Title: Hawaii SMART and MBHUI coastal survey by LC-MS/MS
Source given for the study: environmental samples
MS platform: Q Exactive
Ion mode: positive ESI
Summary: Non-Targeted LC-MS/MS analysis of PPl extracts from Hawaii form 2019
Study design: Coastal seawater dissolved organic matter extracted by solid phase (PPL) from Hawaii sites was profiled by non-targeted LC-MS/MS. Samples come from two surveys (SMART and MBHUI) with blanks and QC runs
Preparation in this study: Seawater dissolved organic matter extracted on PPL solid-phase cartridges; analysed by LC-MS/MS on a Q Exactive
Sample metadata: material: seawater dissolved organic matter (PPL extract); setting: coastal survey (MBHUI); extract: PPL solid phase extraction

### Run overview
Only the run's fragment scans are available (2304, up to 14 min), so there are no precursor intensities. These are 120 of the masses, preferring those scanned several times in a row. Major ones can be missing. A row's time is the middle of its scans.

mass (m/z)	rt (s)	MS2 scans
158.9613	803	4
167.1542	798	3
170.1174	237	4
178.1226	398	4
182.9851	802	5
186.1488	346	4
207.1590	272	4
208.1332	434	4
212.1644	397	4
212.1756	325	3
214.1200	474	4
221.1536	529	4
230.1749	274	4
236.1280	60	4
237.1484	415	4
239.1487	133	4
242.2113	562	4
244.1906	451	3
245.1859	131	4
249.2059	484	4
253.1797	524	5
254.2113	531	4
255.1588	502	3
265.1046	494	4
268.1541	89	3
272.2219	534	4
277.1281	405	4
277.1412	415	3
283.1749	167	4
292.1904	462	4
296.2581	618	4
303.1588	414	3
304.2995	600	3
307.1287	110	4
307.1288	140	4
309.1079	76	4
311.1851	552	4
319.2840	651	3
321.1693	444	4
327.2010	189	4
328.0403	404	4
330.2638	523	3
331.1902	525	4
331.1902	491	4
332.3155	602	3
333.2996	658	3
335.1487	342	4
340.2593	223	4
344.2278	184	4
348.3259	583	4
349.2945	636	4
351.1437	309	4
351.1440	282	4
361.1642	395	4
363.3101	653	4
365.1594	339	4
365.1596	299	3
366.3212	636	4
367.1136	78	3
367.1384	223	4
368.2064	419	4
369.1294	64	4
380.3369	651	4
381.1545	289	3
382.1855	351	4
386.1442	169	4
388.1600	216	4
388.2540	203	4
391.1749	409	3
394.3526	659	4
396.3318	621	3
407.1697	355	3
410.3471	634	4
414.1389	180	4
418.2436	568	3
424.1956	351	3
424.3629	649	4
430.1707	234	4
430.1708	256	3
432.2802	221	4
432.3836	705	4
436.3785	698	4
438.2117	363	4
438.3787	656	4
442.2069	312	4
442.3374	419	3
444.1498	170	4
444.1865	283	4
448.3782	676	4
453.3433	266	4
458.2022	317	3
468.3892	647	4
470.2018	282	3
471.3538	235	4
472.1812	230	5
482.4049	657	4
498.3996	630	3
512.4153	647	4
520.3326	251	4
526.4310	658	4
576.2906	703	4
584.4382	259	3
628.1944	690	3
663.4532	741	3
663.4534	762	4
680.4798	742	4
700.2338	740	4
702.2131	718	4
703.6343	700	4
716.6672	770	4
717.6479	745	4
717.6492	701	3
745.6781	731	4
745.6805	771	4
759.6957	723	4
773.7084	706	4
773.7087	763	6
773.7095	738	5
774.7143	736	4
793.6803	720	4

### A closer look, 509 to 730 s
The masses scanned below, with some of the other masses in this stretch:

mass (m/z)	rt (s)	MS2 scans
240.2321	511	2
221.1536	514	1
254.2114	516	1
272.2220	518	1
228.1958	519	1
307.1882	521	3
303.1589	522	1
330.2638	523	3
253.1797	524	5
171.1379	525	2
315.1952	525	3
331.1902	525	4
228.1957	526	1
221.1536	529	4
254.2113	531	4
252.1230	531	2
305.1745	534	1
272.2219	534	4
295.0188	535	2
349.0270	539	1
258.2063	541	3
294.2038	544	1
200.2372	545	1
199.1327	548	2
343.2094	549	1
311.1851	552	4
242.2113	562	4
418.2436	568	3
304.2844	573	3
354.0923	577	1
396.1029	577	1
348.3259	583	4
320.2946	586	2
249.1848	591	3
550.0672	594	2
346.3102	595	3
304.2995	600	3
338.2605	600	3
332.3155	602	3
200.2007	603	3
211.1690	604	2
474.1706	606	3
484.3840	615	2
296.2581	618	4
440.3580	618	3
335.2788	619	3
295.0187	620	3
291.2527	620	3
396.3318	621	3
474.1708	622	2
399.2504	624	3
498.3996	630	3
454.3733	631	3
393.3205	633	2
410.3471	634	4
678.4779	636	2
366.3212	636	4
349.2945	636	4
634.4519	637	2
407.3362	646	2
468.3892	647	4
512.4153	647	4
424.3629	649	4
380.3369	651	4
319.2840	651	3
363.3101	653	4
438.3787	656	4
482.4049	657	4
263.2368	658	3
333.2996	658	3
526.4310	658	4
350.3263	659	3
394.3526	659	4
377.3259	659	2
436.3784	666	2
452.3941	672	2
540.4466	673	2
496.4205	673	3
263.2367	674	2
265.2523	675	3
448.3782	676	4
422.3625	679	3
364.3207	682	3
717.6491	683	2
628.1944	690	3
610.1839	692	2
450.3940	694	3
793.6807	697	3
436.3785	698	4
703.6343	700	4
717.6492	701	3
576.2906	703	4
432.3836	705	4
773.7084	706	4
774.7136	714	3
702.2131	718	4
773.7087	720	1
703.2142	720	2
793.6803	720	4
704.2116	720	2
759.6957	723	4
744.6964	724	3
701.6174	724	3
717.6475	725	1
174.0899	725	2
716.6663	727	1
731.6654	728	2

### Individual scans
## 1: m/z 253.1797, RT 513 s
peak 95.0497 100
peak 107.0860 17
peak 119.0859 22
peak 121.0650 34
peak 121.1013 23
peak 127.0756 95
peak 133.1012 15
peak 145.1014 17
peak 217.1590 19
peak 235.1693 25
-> C15H25O3+; most likely C15H24O3 as [M+H]+. No structure assigned.
Peak formulas, by exact mass: 235.1693: C15H23O2+ (loss of H2O); 217.1590: C15H21O+ (loss of 2 H2O); 133.1012: C10H13+ (loss of C5H12O3); 127.0756: C7H11O2+ (loss of C8H14O); 121.1013: C9H13+ (loss of C6H12O3); 121.0650: C8H9O+ (loss of C7H16O2); 119.0859: C9H11+ (loss of C6H14O3); 107.0860: C8H11+ (loss of C7H14O3); 95.0497: C6H7O+ (loss of C9H18O2)

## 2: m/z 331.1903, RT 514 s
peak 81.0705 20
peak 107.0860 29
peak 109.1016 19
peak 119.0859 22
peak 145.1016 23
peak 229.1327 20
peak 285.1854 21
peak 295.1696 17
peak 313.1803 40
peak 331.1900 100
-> Composition C20H27O4+; not identified further.
Peak formulas, by exact mass: 331.1900: precursor; 313.1803: C20H25O3+ (loss of H2O); 295.1696: C20H23O2+ (loss of 2 H2O); 285.1854: C19H25O2+ (loss of CH2O2); 145.1016: C11H13+ (loss of C9H14O4); 119.0859: C9H11+; 109.1016: C8H13+; 107.0860: C8H11+; 81.0705: C6H9+

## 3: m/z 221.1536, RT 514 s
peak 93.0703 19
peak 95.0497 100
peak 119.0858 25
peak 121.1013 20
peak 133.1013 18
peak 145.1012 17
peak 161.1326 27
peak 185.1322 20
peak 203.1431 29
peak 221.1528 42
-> Composition C14H21O2+; not identified further.
Peak formulas, by exact mass: 221.1528: precursor; 203.1431: C14H19O+ (loss of H2O); 185.1322: C14H17+ (loss of 2 H2O); 161.1326: C12H17+ (loss of C2H4O2); 145.1012: C11H13+ (loss of C3H8O2); 133.1013: C10H13+ (loss of C4H8O2); 121.1013: C9H13+ (loss of C5H8O2); 119.0858: C9H11+ (loss of C5H10O2); 95.0497: C6H7O+ (loss of C8H14O); 93.0703: C7H9+ (loss of C7H12O2)

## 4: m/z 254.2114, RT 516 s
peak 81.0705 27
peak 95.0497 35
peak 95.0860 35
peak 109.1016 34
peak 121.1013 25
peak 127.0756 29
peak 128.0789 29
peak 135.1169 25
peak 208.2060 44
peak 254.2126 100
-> Composition C15H28NO2+; not identified further.
Peak formulas, by exact mass: 254.2126: precursor; 208.2060: C14H26N+ (loss of CH2O2); 135.1169: C10H15+ (loss of C5H13NO2); 127.0756: C7H11O2+ (loss of C8H17N); 121.1013: C9H13+ (loss of C6H15NO2); 109.1016: C8H13+ (loss of C7H15NO2); 95.0860: C7H11+ (loss of C8H17NO2); 95.0497: C6H7O+ (loss of C9H21NO); 81.0705: C6H9+ (loss of C9H19NO2)

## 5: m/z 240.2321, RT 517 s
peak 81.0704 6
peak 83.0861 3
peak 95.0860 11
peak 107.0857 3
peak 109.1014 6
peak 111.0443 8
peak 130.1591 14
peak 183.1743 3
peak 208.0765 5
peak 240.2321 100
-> Composition C15H30NO+; not identified further. Possibly formed in the source.
Peak formulas, by exact mass: 240.2321: precursor; 183.1743: C12H23O+ (loss of C3H7N); 130.1591: C8H20N+ (loss of C7H10O); 109.1014: C8H13+ (loss of C7H17NO); 107.0857: C8H11+; 95.0860: C7H11+ (loss of C8H19NO); 83.0861: C6H11+ (loss of C9H19NO); 81.0704: C6H9+ (loss of C9H21NO)

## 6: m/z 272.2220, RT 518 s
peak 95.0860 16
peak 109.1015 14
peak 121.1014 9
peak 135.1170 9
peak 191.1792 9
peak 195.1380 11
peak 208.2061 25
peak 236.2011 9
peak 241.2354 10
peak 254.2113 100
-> C15H30NO3+; most likely C15H29NO3 as [M+H]+. No structure assigned.
Ranked candidates for C15H29NO3 [M+H]+: 15-amino-15-oxopentadecanoic acid, NC(=O)CCCCCCCCCCCCCC(=O)O (in silico) (16%); none of these (84%)
Peak formulas, by exact mass: 254.2113: C15H28NO2+ (loss of H2O); 236.2011: C15H26NO+ (loss of 2 H2O); 208.2061: C14H26N+ (loss of CH2O2 + H2O); 195.1380: C12H19O2+; 191.1792: C14H23+; 135.1170: C10H15+; 121.1014: C9H13+; 109.1015: C8H13+ (loss of C7H17NO3); 95.0860: C7H11+ (loss of C8H19NO3)

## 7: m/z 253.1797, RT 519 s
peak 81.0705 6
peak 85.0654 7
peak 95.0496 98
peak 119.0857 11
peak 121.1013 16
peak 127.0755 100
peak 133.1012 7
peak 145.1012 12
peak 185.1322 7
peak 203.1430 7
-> Composition C15H25O3+; not identified further.
Peak formulas, by exact mass: 203.1430: C14H19O+; 185.1322: C14H17+; 133.1012: C10H13+ (loss of C5H12O3); 127.0755: C7H11O2+ (loss of C8H14O); 121.1013: C9H13+ (loss of C6H12O3); 119.0857: C9H11+ (loss of C6H14O3); 95.0496: C6H7O+ (loss of C9H18O2); 85.0654: C5H9O+ (loss of C10H16O2); 81.0705: C6H9+ (loss of C9H16O3)

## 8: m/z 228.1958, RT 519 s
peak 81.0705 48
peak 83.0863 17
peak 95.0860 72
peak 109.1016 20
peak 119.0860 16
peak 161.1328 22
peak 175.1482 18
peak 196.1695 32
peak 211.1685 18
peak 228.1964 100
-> Composition C13H26NO2+; not identified further.
Peak formulas, by exact mass: 228.1964: precursor; 196.1695: C12H22NO+ (loss of CH4O); 175.1482: C13H19+ (loss of 2 H2O + NH3); 161.1328: C12H17+; 119.0860: C9H11+; 109.1016: C8H13+ (loss of C5H13NO2); 95.0860: C7H11+ (loss of C6H15NO2); 83.0863: C6H11+ (loss of C7H15NO2); 81.0705: C6H9+ (loss of C7H17NO2)

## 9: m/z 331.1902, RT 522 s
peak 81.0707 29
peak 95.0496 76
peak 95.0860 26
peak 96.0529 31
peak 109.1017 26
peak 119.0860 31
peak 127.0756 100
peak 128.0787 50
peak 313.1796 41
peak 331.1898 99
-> Composition C20H27O4+; not identified further.
Peak formulas, by exact mass: 331.1898: precursor; 127.0756: C7H11O2+; 119.0860: C9H11+; 109.1017: C8H13+; 95.0860: C7H11+; 95.0496: C6H7O+; 81.0707: C6H9+

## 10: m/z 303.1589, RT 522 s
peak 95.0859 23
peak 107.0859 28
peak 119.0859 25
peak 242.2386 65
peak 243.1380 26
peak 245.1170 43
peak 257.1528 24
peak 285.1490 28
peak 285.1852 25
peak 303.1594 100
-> Composition C18H23O4+; not identified further.
Peak formulas, by exact mass: 303.1594: precursor; 285.1490: C18H21O3+ (loss of H2O); 245.1170: C15H17O3+ (loss of C3H6O); 243.1380: C16H19O2+ (loss of C2H4O2); 119.0859: C9H11+ (loss of C9H12O4); 107.0859: C8H11+ (loss of C10H12O4); 95.0859: C7H11+

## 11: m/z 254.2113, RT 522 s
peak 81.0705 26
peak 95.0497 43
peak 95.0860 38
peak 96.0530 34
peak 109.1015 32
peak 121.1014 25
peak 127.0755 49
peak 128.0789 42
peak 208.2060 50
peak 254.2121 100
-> Composition C15H28NO2+; not identified further.
Peak formulas, by exact mass: 254.2121: precursor; 208.2060: C14H26N+ (loss of CH2O2); 127.0755: C7H11O2+ (loss of C8H17N); 121.1014: C9H13+ (loss of C6H15NO2); 109.1015: C8H13+ (loss of C7H15NO2); 95.0860: C7H11+ (loss of C8H17NO2); 95.0497: C6H7O+ (loss of C9H21NO); 81.0705: C6H9+ (loss of C9H19NO2)

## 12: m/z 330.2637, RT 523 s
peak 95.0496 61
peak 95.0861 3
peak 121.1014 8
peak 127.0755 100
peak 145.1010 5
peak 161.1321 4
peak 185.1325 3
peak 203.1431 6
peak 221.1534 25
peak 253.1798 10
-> C18H36NO4+; most likely C18H32O4 as [M+NH4]+. No structure assigned.
Peak formulas, by exact mass: 253.1798: C15H25O3+; 161.1321: C12H17+; 145.1010: C11H13+; 127.0755: C7H11O2+; 121.1014: C9H13+; 95.0496: C6H7O+

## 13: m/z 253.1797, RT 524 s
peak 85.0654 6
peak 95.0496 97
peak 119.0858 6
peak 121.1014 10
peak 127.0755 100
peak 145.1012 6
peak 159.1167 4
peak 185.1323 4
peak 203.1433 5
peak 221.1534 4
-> Composition C15H25O3+; not identified further.
Peak formulas, by exact mass: 221.1534: C14H21O2+ (loss of CH4O); 203.1433: C14H19O+; 185.1323: C14H17+; 159.1167: C12H15+; 127.0755: C7H11O2+ (loss of C8H14O); 121.1014: C9H13+ (loss of C6H12O3); 119.0858: C9H11+ (loss of C6H14O3); 95.0496: C6H7O+ (loss of C9H18O2); 85.0654: C5H9O+ (loss of C10H16O2)

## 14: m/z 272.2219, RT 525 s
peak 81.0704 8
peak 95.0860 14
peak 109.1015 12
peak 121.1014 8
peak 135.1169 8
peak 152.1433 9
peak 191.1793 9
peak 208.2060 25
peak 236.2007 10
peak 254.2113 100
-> C15H30NO3+; most likely C15H29NO3 as [M+H]+. No structure assigned.
Ranked candidates for C15H29NO3 [M+H]+: 15-amino-15-oxopentadecanoic acid, NC(=O)CCCCCCCCCCCCCC(=O)O (in silico) (16%); none of these (84%)
Peak formulas, by exact mass: 254.2113: C15H28NO2+ (loss of H2O); 236.2007: C15H26NO+ (loss of 2 H2O); 208.2060: C14H26N+ (loss of CH2O2 + H2O); 191.1793: C14H23+; 152.1433: C10H18N+ (loss of C5H12O3); 135.1169: C10H15+; 121.1014: C9H13+; 109.1015: C8H13+ (loss of C7H17NO3); 95.0860: C7H11+ (loss of C8H19NO3); 81.0704: C6H9+ (loss of C9H21NO3)

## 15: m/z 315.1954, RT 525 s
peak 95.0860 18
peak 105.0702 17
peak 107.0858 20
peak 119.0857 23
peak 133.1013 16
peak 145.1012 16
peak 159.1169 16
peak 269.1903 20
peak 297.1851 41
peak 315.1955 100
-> Composition C20H27O3+; not identified further.
Peak formulas, by exact mass: 315.1955: precursor; 297.1851: C20H25O2+ (loss of H2O); 269.1903: C19H25O+ (loss of CH2O2); 159.1169: C12H15+ (loss of C8H12O3); 145.1012: C11H13+ (loss of C9H14O3); 133.1013: C10H13+ (loss of C10H14O3); 119.0857: C9H11+ (loss of C11H16O3); 107.0858: C8H11+; 105.0702: C8H9+; 95.0860: C7H11+

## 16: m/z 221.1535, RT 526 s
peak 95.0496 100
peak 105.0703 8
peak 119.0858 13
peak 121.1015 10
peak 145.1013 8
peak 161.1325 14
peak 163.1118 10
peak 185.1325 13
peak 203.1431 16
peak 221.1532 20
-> Composition C14H21O2+; not identified further.
Peak formulas, by exact mass: 221.1532: precursor; 203.1431: C14H19O+ (loss of H2O); 185.1325: C14H17+ (loss of 2 H2O); 163.1118: C11H15O+ (loss of C3H6O); 161.1325: C12H17+ (loss of C2H4O2); 145.1013: C11H13+ (loss of C3H8O2); 121.1015: C9H13+ (loss of C5H8O2); 119.0858: C9H11+ (loss of C5H10O2); 105.0703: C8H9+ (loss of C6H12O2); 95.0496: C6H7O+ (loss of C8H14O)

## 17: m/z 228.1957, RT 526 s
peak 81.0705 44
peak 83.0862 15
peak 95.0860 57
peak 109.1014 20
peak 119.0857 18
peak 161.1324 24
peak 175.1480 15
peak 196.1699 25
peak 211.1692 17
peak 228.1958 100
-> C13H26NO2+; most likely C13H25NO2 as [M+H]+. No structure assigned.
Peak formulas, by exact mass: 228.1958: precursor; 211.1692: C13H23O2+ (loss of NH3); 196.1699: C12H22NO+ (loss of CH4O); 175.1480: C13H19+ (loss of 2 H2O + NH3); 161.1324: C12H17+; 119.0857: C9H11+; 109.1014: C8H13+ (loss of C5H13NO2); 95.0860: C7H11+ (loss of C6H15NO2); 83.0862: C6H11+ (loss of C7H15NO2); 81.0705: C6H9+ (loss of C7H17NO2)

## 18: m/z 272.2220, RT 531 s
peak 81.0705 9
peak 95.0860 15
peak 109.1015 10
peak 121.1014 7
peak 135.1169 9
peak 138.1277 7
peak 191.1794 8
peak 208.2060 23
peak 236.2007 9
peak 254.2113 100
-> C15H30NO3+; most likely C15H29NO3 as [M+H]+. No structure assigned.
Ranked candidates for C15H29NO3 [M+H]+: 15-amino-15-oxopentadecanoic acid, NC(=O)CCCCCCCCCCCCCC(=O)O (in silico) (16%); none of these (84%)
Peak formulas, by exact mass: 254.2113: C15H28NO2+ (loss of H2O); 236.2007: C15H26NO+ (loss of 2 H2O); 208.2060: C14H26N+ (loss of CH2O2 + H2O); 191.1794: C14H23+; 138.1277: C9H16N+ (loss of C6H14O3); 135.1169: C10H15+; 121.1014: C9H13+; 109.1015: C8H13+ (loss of C7H17NO3); 95.0860: C7H11+ (loss of C8H19NO3); 81.0705: C6H9+ (loss of C9H21NO3)

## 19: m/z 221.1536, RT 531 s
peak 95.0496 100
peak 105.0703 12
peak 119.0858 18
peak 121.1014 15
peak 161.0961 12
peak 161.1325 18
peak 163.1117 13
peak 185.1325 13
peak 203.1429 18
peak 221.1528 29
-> Composition C14H21O2+; not identified further.
Peak formulas, by exact mass: 221.1528: precursor; 203.1429: C14H19O+ (loss of H2O); 185.1325: C14H17+ (loss of 2 H2O); 163.1117: C11H15O+ (loss of C3H6O); 161.1325: C12H17+ (loss of C2H4O2); 161.0961: C11H13O+ (loss of C3H8O); 121.1014: C9H13+ (loss of C5H8O2); 119.0858: C9H11+ (loss of C5H10O2); 105.0703: C8H9+ (loss of C6H12O2); 95.0496: C6H7O+ (loss of C8H14O)

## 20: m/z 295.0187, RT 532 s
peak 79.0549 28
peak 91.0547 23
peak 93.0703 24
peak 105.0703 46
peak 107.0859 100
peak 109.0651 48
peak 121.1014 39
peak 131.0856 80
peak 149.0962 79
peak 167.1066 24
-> Small ions: 93.0703 C7H9+, 91.0547 C7H7+, 79.0549 C6H7+. Often a marker: 91.0547 (benzyl or tropylium); isomers are possible.

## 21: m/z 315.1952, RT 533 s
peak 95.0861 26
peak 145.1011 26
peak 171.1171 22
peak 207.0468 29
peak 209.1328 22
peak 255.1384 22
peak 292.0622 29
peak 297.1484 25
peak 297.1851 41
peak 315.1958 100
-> Composition C20H27O3+; not identified further.
Peak formulas, by exact mass: 315.1958: precursor; 297.1851: C20H25O2+ (loss of H2O); 255.1384: C17H19O2+ (loss of C3H8O); 209.1328: C16H17+ (loss of C4H10O3); 171.1171: C13H15+ (loss of C7H12O3); 145.1011: C11H13+ (loss of C9H14O3); 95.0861: C7H11+

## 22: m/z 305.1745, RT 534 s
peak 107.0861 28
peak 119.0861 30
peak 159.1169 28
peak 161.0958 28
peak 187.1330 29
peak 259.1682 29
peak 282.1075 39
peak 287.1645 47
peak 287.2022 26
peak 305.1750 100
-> Composition C18H25O4+; not identified further.
Peak formulas, by exact mass: 305.1750: precursor; 287.1645: C18H23O3+ (loss of H2O); 187.1330: C10H19O3+ (loss of C8H6O); 161.0958: C11H13O+ (loss of C7H12O3); 159.1169: C12H15+ (loss of C6H10O4); 119.0861: C9H11+ (loss of C9H14O4); 107.0861: C8H11+ (loss of C10H14O4)

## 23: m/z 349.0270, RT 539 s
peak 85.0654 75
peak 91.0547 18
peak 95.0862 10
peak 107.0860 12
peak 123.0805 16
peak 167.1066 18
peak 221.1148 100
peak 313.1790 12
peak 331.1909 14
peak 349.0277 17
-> Small ions: 123.0805 C8H11O+, 107.0860 C8H11+, 95.0862 C7H11+, 91.0547 C7H7+, 85.0654 C5H9O+. Often a marker: 91.0547 (benzyl or tropylium); isomers are possible.

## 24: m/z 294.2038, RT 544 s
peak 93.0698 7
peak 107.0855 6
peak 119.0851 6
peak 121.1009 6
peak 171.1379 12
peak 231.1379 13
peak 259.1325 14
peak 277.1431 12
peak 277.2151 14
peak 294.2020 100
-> Small ions: 93.0698 C7H9+.

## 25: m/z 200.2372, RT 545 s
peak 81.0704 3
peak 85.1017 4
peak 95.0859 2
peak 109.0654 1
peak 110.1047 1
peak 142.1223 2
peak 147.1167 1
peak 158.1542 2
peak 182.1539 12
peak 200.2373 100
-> Tentative composition C13H30N+. This spectrum alone may not be enough to confirm it.

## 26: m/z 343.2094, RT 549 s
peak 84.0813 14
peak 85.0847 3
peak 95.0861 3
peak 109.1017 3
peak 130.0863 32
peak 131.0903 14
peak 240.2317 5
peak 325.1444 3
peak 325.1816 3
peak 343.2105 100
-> Small ions: 130.0863 C6H12NO2+, 109.1017 C8H13+, 95.0861 C7H11+, 84.0813 C5H10N+. Often a marker: 84.0813 (lysine or pipecolate immonium); isomers are possible.

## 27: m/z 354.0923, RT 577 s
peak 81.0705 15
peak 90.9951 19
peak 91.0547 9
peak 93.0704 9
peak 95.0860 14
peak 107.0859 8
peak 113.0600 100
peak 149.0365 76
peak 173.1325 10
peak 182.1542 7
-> Small ions: 113.0600 C6H9O2+, 107.0859 C8H11+, 95.0860 C7H11+, 93.0704 C7H9+, 91.0547 C7H7+, 81.0705 C6H9+. Ranked ion formulas (unconfirmed): C17H21ClNO3S+, score 0.33.

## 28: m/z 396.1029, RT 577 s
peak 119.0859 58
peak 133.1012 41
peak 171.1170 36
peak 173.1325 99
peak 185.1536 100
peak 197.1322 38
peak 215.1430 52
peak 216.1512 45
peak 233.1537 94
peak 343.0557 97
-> Small ions: 173.1325 C13H17+, 171.1170 C13H15+, 133.1012 C10H13+, 119.0859 C9H11+. Ranked ion formulas (unconfirmed): C19H23ClNO4S+, score 0.18.

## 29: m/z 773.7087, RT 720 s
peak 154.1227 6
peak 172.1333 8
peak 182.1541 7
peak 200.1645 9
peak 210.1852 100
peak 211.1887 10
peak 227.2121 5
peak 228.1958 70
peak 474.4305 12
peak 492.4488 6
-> Small ions: 172.1333 C9H18NO2+, 154.1227 C9H16NO+.

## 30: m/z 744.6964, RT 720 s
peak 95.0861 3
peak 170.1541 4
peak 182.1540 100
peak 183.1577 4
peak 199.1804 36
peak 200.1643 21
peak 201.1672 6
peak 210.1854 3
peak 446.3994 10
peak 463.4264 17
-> Ranked ion formulas (unconfirmed): C47H90N3O3+, score 0.45.

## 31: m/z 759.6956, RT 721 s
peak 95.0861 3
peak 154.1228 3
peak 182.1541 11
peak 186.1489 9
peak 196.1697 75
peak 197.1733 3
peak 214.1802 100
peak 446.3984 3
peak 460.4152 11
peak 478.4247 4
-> Ranked ion formulas (unconfirmed): C48H91N2O4+, score 0.34.

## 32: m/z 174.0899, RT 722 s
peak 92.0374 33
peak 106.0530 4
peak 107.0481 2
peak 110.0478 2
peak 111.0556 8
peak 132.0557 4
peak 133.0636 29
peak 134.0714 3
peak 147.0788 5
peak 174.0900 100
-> Precursor loses HCN to 147.0788. Small ions: 134.0714 C7H8N3+, 132.0557 C7H6N3+.

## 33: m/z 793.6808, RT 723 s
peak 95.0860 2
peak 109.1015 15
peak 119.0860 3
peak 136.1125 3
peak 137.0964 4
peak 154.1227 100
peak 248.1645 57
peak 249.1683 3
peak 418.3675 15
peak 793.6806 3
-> Small ions: 154.1227 C9H16NO+, 109.1015 C8H13+.

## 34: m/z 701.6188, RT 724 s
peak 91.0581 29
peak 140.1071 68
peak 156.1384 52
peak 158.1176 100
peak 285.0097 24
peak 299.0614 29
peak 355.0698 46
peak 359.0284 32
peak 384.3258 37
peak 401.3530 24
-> C44H81N2O4+; most likely C44H80N2O4 as [M+H]+. No structure assigned. Likely class: Fatty Acyls.
Peak formulas, by exact mass: 401.3530: C26H45N2O+; 158.1176: C8H16NO2+; 156.1384: C9H18NO+; 140.1071: C8H14NO+

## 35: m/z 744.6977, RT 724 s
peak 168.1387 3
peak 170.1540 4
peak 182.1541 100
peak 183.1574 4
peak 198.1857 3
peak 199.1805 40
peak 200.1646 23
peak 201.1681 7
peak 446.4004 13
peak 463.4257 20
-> Ranked ion formulas (unconfirmed): C47H90N3O3+, score 0.28.

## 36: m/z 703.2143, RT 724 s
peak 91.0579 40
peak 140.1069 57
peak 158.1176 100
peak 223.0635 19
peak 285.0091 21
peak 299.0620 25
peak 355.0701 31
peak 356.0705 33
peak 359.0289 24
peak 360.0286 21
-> Reads as siloxane background ion. This scan alone may not settle the call.

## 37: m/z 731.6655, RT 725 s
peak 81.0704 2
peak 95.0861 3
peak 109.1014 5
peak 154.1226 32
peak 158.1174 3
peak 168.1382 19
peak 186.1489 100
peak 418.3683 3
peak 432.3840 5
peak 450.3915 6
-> Ranked ion formulas (unconfirmed): C46H87N2O4+, score 0.54. If C46H87N2O4+: assigned product ions: 432.3840 C28H50NO2+, 186.1489 C10H20NO2+, 168.1382 C10H18NO+, 154.1226 C9H16NO+, 109.1014 C8H13+.

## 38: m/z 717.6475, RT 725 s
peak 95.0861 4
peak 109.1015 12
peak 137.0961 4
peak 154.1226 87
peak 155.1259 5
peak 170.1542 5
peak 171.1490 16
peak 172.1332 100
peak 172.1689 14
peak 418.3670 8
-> Small ions: 172.1332 C9H18NO2+, 154.1226 C9H16NO+, 109.1015 C8H13+. Ranked ion formulas (unconfirmed): C45H85N2O4+, score 0.08.

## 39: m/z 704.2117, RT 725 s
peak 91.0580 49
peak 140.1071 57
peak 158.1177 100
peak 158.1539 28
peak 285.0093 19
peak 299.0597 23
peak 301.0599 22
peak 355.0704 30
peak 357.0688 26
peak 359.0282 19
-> Small ions: 158.1539 C9H20NO+, 158.1177 C8H16NO2+, 140.1071 C8H14NO+.

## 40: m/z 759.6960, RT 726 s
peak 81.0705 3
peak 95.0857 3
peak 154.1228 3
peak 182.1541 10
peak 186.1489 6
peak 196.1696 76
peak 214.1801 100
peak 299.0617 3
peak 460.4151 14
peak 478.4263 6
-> Ranked ion formulas (unconfirmed): C48H91N2O4+, score 0.77. If C48H91N2O4+: fragments: 478.4263 C30H56NO3+, 460.4151 C30H54NO2+, 214.1801 C12H24NO2+, 196.1696 C12H22NO+, 186.1489 C10H20NO2+, 182.1541 C11H20NO+.

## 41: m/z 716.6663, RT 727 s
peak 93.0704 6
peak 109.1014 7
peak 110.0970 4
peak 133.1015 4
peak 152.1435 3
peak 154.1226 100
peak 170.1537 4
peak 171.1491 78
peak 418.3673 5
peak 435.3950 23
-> Small ions: 171.1491 C9H19N2O+, 154.1226 C9H16NO+, 109.1014 C8H13+, 93.0704 C7H9+. Ranked ion formulas (unconfirmed): C45H86N3O3+, score 0.29.

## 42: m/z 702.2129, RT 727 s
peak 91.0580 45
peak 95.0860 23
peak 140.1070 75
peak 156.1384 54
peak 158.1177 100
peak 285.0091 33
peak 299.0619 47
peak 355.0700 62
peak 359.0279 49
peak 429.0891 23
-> Reads as siloxane background ion.

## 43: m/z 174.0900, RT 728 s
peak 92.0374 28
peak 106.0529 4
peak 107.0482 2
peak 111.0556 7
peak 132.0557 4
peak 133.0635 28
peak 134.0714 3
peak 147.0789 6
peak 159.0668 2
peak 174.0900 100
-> Precursor loses HCN to 147.0789. Small ions: 159.0668 C8H7N4+, 134.0714 C7H8N3+, 132.0557 C7H6N3+.

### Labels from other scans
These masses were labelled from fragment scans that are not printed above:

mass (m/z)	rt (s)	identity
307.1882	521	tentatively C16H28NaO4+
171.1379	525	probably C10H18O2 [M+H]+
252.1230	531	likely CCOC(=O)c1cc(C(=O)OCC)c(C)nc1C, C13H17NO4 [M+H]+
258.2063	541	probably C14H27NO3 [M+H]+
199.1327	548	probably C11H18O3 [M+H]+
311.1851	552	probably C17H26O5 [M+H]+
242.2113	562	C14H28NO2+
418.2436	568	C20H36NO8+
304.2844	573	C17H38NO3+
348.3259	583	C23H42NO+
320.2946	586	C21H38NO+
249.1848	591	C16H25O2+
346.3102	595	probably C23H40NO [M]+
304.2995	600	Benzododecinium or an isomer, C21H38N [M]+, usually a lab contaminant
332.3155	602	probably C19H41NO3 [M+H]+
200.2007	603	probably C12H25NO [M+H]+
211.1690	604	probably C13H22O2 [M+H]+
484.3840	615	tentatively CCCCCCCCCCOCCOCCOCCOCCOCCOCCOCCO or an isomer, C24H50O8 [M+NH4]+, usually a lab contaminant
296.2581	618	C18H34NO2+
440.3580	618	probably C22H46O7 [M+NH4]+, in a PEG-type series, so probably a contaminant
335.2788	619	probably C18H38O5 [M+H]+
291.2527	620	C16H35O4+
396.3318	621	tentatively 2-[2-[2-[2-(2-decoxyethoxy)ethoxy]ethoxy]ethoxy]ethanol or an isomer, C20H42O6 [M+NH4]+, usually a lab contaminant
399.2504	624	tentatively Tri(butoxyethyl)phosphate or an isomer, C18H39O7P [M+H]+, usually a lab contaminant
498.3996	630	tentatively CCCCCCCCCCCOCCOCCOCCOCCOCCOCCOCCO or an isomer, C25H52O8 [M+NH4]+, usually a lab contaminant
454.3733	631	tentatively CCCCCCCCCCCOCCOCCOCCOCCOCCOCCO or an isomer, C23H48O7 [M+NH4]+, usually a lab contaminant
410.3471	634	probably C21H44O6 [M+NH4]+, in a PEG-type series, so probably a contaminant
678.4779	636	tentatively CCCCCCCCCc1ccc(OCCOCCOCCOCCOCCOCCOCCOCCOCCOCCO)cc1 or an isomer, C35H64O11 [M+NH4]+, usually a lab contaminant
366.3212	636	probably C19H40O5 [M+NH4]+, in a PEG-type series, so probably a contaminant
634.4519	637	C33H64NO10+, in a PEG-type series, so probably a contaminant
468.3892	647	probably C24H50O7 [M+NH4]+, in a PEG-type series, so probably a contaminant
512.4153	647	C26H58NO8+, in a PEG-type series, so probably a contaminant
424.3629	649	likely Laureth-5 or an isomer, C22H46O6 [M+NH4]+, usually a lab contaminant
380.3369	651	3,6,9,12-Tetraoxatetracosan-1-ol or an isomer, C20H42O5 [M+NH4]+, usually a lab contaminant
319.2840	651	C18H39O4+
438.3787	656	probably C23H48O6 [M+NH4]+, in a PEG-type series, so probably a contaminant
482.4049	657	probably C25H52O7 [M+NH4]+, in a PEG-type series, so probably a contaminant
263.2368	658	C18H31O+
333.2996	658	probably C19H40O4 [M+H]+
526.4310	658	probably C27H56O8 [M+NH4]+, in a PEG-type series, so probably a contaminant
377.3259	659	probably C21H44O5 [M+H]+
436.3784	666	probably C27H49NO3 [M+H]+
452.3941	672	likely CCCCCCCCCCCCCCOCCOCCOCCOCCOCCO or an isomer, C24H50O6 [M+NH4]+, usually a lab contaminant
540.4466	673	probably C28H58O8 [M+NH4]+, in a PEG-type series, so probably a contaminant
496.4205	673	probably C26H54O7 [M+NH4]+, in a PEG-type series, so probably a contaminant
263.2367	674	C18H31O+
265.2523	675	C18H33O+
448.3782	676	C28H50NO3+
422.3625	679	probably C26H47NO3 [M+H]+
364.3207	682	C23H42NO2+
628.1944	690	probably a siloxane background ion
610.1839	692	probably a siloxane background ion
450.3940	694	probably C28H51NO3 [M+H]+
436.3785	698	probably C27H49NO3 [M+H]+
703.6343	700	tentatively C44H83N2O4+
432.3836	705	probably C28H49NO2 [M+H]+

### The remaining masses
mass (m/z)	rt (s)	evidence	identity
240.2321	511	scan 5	C15H30NO+
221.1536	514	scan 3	C14H21O2+
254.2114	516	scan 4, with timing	probably [M+H-H2O]+ of the molecule that gives 272.2220 (C15H29NO3)
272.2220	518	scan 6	probably C15H29NO3 [M+H]+
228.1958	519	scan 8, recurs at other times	C13H26NO2+ (perhaps background, or a peak's tail)
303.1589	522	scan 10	C18H23O4+
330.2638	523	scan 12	probably C18H32O4 [M+NH4]+
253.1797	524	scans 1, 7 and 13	probably C15H24O3 [M+H]+
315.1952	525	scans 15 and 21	C20H27O3+
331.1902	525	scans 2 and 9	C20H27O4+
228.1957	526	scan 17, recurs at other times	probably C13H25NO2 [M+H]+ (perhaps background, or a peak's tail)
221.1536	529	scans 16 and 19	C14H21O2+
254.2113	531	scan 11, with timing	probably [M+H-H2O]+ of the molecule that gives 272.2219 (C15H29NO3)
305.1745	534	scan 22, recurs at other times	C18H25O4+ (perhaps background, or a peak's tail)
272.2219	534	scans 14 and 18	probably C15H29NO3 [M+H]+
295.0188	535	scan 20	no label
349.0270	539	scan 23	no label
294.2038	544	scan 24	no label
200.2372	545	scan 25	tentatively C13H30N+
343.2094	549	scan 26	no label
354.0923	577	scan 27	no label
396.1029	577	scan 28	no label
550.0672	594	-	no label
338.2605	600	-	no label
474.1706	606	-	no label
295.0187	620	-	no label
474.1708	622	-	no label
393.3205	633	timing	probably [M+H]+ of the molecule that gives 410.3471 (C21H44O6), in a PEG-type series, so probably a contaminant
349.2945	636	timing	probably [M+H]+ of the molecule that gives 366.3212 (C19H40O5), in a PEG-type series, so probably a contaminant
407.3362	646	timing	probably [M+H]+ of the molecule that gives 424.3629 (likely Laureth-5 or an isomer), usually a lab contaminant
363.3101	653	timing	probably [M+H]+ of the molecule that gives 380.3369 (3,6,9,12-Tetraoxatetracosan-1-ol or an isomer), usually a lab contaminant
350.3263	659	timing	probably [M+NH4]+ of the molecule that gives 333.2996 (C19H40O4)
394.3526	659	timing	probably [M+NH4]+ of the molecule that gives 377.3259 (C21H44O5)
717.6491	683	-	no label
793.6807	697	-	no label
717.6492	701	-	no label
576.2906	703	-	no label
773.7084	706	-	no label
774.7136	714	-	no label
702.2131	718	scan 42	probably a siloxane background ion
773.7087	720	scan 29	no label
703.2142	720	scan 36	probably a siloxane background ion
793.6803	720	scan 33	no label
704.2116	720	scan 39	no label
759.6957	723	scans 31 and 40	no label
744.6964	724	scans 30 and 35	no label
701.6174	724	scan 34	probably C44H80N2O4 [M+H]+
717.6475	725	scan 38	no label
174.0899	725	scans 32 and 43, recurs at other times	no label (perhaps background, or a peak's tail)
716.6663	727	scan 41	no label
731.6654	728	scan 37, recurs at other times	no label (perhaps background, or a peak's tail)

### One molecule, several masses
- At 518 s, 2 masses probably come from one molecule, C15H29NO3: 272.2220 [M+H]+ and 254.2114 [M+H-H2O]+.
- At 534 s, 2 masses probably come from one molecule, C15H29NO3: 272.2219 [M+H]+ and 254.2113 [M+H-H2O]+.
- At 634 s, 2 masses probably come from one molecule, C21H44O6, in a PEG-type series, so probably a contaminant: 410.3471 [M+NH4]+ and 393.3205 [M+H]+.
- At 636 s, 2 masses probably come from one molecule, C19H40O5, in a PEG-type series, so probably a contaminant: 366.3212 [M+NH4]+ and 349.2945 [M+H]+.
- At 649 s, 2 masses probably come from one molecule, likely Laureth-5 or an isomer (C22H46O6), usually a lab contaminant: 424.3629 [M+NH4]+ and 407.3362 [M+H]+.
- At 651 s, 2 masses probably come from one molecule, 3,6,9,12-Tetraoxatetracosan-1-ol or an isomer (C20H42O5), usually a lab contaminant: 380.3369 [M+NH4]+ and 363.3101 [M+H]+.
- At 658 s, 2 masses probably come from one molecule, C19H40O4: 333.2996 [M+H]+ and 350.3263 [M+NH4]+.
- At 659 s, 2 masses probably come from one molecule, C21H44O5: 377.3259 [M+H]+ and 394.3526 [M+NH4]+.